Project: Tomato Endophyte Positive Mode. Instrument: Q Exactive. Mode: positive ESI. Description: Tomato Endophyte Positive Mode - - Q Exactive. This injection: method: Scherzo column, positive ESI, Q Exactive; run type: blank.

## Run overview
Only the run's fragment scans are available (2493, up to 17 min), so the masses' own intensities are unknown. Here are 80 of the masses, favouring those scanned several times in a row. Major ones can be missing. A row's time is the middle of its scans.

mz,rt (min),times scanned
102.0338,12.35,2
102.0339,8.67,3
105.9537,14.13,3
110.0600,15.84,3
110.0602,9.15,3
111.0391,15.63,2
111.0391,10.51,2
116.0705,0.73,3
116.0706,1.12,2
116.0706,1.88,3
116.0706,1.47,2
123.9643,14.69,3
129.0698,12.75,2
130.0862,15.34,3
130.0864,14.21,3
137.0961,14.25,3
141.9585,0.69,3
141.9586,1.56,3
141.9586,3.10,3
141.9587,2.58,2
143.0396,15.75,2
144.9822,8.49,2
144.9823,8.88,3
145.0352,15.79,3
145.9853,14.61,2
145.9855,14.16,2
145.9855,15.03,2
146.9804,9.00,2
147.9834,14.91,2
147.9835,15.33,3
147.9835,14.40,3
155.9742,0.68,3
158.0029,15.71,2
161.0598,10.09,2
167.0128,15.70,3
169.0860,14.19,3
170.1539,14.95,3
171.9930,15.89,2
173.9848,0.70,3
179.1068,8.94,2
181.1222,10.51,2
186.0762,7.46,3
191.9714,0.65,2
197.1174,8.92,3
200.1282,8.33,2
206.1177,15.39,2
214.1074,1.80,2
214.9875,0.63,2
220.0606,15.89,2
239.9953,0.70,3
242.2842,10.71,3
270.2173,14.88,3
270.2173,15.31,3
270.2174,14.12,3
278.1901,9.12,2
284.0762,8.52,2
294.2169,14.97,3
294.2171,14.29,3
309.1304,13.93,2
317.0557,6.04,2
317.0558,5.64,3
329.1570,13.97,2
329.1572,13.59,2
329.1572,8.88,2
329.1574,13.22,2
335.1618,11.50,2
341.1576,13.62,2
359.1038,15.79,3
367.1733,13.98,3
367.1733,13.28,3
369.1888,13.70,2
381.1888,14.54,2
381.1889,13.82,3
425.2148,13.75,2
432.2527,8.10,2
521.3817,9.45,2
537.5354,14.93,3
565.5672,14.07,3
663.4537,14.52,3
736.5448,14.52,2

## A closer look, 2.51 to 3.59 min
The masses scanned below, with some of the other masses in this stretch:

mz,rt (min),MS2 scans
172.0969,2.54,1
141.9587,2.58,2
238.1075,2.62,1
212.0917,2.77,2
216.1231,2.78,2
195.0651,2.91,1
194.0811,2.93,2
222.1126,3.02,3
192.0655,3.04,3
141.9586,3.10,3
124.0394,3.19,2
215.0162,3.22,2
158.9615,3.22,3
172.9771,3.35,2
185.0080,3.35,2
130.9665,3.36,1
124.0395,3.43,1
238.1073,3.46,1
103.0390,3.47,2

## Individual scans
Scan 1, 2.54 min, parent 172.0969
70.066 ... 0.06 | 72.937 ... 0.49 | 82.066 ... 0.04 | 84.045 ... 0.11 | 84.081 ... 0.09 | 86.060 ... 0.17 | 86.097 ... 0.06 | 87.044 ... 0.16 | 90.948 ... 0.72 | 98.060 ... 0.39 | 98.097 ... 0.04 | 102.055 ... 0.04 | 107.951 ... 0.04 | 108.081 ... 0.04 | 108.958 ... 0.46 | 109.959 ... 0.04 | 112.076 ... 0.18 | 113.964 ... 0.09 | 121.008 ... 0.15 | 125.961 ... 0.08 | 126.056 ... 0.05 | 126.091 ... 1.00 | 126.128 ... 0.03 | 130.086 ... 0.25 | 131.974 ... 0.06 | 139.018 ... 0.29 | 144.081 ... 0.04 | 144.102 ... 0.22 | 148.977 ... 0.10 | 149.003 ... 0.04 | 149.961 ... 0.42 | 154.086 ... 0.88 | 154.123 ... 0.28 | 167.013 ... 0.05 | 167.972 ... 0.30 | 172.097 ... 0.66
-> Neutral losses: H2O to 154.086, CO to 144.102, C2H2O to 130.086, CH2O2 to 126.091. Assigned ions: 154.086 C8H12NO2+, 130.086 C6H12NO2+, 126.091 C7H12NO+, 98.060 C5H8NO+. Likely formula C8H13NO3 ([M+H]+, ion C8H14NO3+). (p = 0.72)

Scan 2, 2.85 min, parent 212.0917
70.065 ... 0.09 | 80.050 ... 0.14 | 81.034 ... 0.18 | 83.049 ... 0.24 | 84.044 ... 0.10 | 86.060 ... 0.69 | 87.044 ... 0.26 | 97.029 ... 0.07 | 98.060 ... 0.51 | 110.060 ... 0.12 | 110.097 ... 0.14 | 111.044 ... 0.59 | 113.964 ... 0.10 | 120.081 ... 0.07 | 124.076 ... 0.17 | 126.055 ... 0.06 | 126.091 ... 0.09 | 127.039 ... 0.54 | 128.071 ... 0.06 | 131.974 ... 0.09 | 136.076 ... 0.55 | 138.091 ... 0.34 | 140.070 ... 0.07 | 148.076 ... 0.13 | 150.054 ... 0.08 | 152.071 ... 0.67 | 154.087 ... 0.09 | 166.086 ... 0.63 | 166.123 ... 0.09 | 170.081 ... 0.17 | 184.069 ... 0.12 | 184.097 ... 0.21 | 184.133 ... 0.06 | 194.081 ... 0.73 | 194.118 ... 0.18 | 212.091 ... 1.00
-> Assigned product ions: 194.081 C10H12NO3+, 152.071 C8H10NO2+, 86.060 C4H8NO+. The ion is C10H14NO4+. (p = 0.99)

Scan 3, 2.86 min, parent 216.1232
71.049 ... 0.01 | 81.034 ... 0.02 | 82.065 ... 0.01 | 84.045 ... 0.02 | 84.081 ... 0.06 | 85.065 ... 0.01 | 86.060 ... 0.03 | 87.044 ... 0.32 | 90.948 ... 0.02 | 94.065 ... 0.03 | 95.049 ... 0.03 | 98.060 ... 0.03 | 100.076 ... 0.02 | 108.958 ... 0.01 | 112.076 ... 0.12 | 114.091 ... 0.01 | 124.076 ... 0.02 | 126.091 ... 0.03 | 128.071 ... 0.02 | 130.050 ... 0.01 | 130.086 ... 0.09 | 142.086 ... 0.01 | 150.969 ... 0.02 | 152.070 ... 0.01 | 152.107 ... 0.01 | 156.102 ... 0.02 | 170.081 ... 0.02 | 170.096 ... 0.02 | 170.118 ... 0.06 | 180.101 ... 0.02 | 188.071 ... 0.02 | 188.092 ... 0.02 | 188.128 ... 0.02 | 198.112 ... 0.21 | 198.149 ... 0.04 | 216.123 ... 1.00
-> Peaks explained: 198.112 C10H16NO3+, 170.118 C9H16NO2+, 130.086 C6H12NO2+, 112.076 C6H10NO+, 87.044 C4H7O2+, 84.081 C5H10N+. Likely formula C10H17NO4 ([M+H]+, ion C10H18NO4+). (p = 0.86)

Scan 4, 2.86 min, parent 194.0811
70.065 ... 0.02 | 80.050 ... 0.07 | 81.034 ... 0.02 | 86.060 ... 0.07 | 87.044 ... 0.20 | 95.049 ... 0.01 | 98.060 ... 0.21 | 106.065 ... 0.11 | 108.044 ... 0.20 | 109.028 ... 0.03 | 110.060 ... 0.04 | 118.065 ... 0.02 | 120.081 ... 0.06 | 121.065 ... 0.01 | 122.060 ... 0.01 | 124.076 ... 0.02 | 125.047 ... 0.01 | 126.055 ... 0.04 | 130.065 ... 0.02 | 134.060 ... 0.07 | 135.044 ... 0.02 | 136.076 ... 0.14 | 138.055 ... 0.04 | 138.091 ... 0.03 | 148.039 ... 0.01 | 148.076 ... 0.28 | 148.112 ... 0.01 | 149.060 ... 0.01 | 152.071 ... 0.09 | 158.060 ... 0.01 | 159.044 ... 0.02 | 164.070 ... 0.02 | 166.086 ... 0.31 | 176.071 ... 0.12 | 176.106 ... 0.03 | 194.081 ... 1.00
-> The ion is C10H12NO3+. (p = 1.00)

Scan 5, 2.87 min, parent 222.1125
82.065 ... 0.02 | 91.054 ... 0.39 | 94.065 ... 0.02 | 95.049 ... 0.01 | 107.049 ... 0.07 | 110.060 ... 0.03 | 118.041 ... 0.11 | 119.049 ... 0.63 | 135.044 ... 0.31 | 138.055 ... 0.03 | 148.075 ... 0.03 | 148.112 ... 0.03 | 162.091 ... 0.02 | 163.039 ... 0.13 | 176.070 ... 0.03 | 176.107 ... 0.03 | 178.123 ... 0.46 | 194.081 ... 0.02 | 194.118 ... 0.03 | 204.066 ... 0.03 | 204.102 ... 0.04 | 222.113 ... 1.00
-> Assigned ions: 178.123 C11H16NO+, 119.049 C8H7O+, 91.054 C7H7+. The ion is C12H16NO3+. (p = 1.00)

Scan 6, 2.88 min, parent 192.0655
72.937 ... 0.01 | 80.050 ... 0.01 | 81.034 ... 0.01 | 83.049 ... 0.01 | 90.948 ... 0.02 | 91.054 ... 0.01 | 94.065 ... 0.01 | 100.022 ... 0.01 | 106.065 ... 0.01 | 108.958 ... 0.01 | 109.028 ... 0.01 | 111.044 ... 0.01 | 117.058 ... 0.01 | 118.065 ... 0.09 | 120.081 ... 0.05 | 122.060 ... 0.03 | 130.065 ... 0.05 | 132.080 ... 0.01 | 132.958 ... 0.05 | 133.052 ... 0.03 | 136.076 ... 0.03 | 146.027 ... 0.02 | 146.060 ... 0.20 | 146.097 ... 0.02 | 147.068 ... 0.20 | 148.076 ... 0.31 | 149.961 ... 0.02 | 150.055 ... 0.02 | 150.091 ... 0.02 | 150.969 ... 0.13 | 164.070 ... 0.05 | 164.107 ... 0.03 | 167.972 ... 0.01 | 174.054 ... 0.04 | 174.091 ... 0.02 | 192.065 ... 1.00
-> Fragments: 164.070 C9H10NO2+, 148.076 C9H10NO+, 146.060 C9H8NO+, 130.065 C9H8N+, 120.081 C8H10N+, 118.065 C8H8N+. Likely formula C10H9NO3 ([M+H]+, ion C10H10NO3+). (p = 0.75)

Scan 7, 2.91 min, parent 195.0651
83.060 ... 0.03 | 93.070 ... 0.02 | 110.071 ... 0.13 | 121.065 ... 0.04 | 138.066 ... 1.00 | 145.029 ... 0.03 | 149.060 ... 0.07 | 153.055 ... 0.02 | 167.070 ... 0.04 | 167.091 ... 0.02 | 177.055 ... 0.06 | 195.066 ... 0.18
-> Assigned product ions: 177.055 C10H9O3+, 149.060 C9H9O2+, 121.065 C8H9O+. Likely formula C10H10O4 ([M+H]+, ion C10H11O4+).

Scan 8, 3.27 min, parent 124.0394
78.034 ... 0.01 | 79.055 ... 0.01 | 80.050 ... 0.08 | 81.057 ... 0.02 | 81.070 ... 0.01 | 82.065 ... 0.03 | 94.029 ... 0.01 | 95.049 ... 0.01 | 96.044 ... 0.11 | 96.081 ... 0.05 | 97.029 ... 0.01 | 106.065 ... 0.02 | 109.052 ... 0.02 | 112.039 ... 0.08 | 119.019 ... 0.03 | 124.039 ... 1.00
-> Neutral losses: CO to 96.044, CO2 to 80.050. Ion formula probably C6H6NO2+. Possibly formed in the source. (p = 0.85)

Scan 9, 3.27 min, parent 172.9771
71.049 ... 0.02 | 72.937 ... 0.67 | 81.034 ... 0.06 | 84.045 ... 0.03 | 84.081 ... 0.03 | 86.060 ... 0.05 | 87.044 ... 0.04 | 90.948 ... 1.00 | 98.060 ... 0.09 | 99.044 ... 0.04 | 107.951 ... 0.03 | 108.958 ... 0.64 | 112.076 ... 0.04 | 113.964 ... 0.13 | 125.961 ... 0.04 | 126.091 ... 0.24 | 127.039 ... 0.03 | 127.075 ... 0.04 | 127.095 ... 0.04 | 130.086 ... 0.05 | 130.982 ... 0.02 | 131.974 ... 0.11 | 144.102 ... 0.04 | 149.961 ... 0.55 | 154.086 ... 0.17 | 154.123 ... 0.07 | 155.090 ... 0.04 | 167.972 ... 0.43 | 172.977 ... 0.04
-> Reads as inorganic or metal-containing ion. (p = 0.80)

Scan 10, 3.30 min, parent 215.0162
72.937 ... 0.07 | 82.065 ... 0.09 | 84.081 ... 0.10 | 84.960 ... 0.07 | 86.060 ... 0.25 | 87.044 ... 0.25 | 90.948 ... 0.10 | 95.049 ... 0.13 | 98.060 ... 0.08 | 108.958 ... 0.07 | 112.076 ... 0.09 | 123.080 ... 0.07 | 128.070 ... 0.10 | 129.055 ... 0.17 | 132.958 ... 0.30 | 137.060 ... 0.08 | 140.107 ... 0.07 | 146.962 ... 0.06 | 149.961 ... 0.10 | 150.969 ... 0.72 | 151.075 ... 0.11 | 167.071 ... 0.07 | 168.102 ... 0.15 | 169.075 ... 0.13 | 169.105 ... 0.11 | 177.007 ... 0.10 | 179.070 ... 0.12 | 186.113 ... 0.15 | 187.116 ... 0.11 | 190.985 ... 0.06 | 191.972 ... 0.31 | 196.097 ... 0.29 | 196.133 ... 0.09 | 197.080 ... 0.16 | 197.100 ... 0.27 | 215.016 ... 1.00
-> Reads as inorganic or metal-containing ion. A better scan would help confirm this. (p = 0.78)

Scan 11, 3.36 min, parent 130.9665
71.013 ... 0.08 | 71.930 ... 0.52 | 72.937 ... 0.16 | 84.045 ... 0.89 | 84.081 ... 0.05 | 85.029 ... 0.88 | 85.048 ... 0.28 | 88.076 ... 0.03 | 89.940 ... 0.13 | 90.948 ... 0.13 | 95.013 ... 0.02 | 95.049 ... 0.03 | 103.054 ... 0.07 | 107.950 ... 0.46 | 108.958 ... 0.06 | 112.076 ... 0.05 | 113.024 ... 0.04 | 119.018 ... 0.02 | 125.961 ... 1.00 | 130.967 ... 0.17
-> Probably not a sample metabolite as such: iron adduct ion, FeC2H5NO2+. (p = 0.97)

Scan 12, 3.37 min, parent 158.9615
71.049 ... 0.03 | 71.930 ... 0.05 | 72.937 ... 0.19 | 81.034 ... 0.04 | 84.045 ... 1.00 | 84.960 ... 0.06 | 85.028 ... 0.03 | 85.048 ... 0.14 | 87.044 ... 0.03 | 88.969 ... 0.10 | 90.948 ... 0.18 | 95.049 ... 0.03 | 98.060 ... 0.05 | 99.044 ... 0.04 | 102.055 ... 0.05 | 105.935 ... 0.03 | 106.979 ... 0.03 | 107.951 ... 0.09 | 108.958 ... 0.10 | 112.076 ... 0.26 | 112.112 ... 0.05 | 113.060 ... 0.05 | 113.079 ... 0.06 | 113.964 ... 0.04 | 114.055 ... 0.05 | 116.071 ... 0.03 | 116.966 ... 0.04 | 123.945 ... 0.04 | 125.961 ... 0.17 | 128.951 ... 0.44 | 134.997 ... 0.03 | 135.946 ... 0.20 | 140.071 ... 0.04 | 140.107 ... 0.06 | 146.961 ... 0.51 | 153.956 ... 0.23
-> Reads as salt cluster ion. (p = 0.80)

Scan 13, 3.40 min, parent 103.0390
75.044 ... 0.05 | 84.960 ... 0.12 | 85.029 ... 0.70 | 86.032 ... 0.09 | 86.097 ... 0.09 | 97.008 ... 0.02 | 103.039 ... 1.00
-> Neutral losses: H2O to 85.029. By mass alone: 85.029 C4H5O2+, 75.044 C3H7O2+.

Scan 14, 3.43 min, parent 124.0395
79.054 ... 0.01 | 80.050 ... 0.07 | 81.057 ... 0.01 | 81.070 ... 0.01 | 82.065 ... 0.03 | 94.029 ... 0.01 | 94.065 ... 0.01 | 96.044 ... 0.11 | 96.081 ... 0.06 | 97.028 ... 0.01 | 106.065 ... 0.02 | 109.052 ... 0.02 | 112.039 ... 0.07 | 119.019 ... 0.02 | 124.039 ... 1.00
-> Neutral losses: CO to 96.044, CO2 to 80.050. Ion formula probably C6H6NO2+. Possibly formed in the source. (p = 0.89)

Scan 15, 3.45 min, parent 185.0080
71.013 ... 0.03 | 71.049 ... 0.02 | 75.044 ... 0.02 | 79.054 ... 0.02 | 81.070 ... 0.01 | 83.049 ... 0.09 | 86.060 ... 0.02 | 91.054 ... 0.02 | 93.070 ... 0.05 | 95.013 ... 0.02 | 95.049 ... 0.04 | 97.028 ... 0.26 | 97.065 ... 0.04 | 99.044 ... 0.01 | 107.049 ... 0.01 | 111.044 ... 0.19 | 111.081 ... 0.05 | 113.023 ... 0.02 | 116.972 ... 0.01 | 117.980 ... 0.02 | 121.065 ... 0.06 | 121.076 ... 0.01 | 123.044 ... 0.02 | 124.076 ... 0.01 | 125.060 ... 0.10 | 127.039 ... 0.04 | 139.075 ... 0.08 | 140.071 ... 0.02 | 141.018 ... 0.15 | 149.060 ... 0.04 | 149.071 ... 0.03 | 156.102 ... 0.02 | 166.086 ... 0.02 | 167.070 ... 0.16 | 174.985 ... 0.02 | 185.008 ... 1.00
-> Neutral losses: CO2 to 141.018. Assigned ions: 141.018 C6H5O4+, 97.028 C5H5O2+. [M+H]+ of C7H4O6, probably Chelidonic acid, O=C(O)c1cc(=O)cc(C(=O)O)o1.

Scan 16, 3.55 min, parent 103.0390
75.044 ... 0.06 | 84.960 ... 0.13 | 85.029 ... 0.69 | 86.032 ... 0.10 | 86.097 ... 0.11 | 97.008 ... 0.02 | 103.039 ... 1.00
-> Neutral losses: H2O to 85.029. By mass alone: 85.029 C4H5O2+, 75.044 C3H7O2+.

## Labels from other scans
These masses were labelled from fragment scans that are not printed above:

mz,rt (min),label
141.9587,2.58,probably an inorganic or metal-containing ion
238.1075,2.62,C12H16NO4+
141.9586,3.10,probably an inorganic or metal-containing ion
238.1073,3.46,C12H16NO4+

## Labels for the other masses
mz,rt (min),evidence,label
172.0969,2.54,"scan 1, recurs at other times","probably C8H13NO3 [M+H]+ (perhaps background, or a peak's tail)"
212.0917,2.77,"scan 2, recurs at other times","C10H14NO4+ (perhaps background, or a peak's tail)"
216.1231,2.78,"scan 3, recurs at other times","probably C10H17NO4 [M+H]+ (perhaps background, or a peak's tail)"
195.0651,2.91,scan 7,probably C10H10O4 [M+H]+
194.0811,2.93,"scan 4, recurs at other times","C10H12NO3+ (perhaps background, or a peak's tail)"
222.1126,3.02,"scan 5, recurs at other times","C12H16NO3+ (perhaps background, or a peak's tail)"
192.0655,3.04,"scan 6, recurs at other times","probably C10H9NO3 [M+H]+ (perhaps background, or a peak's tail)"
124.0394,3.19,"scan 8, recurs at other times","tentatively C6H6NO2+ (perhaps background, or a peak's tail)"
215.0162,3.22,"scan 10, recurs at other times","probably an inorganic or metal-containing ion (perhaps background, or a peak's tail)"
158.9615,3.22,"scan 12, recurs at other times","probably a salt cluster ion (perhaps background, or a peak's tail)"
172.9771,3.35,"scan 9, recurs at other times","probably an inorganic or metal-containing ion (perhaps background, or a peak's tail)"
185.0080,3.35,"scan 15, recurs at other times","likely Chelidonic acid, C7H4O6 [M+H]+ (perhaps background, or a peak's tail)"
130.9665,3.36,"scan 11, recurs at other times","probably an iron adduct ion (perhaps background, or a peak's tail)"
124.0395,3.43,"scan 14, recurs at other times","tentatively C6H6NO2+ (perhaps background, or a peak's tail)"
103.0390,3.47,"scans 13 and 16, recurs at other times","unlabelled (perhaps background, or a peak's tail)"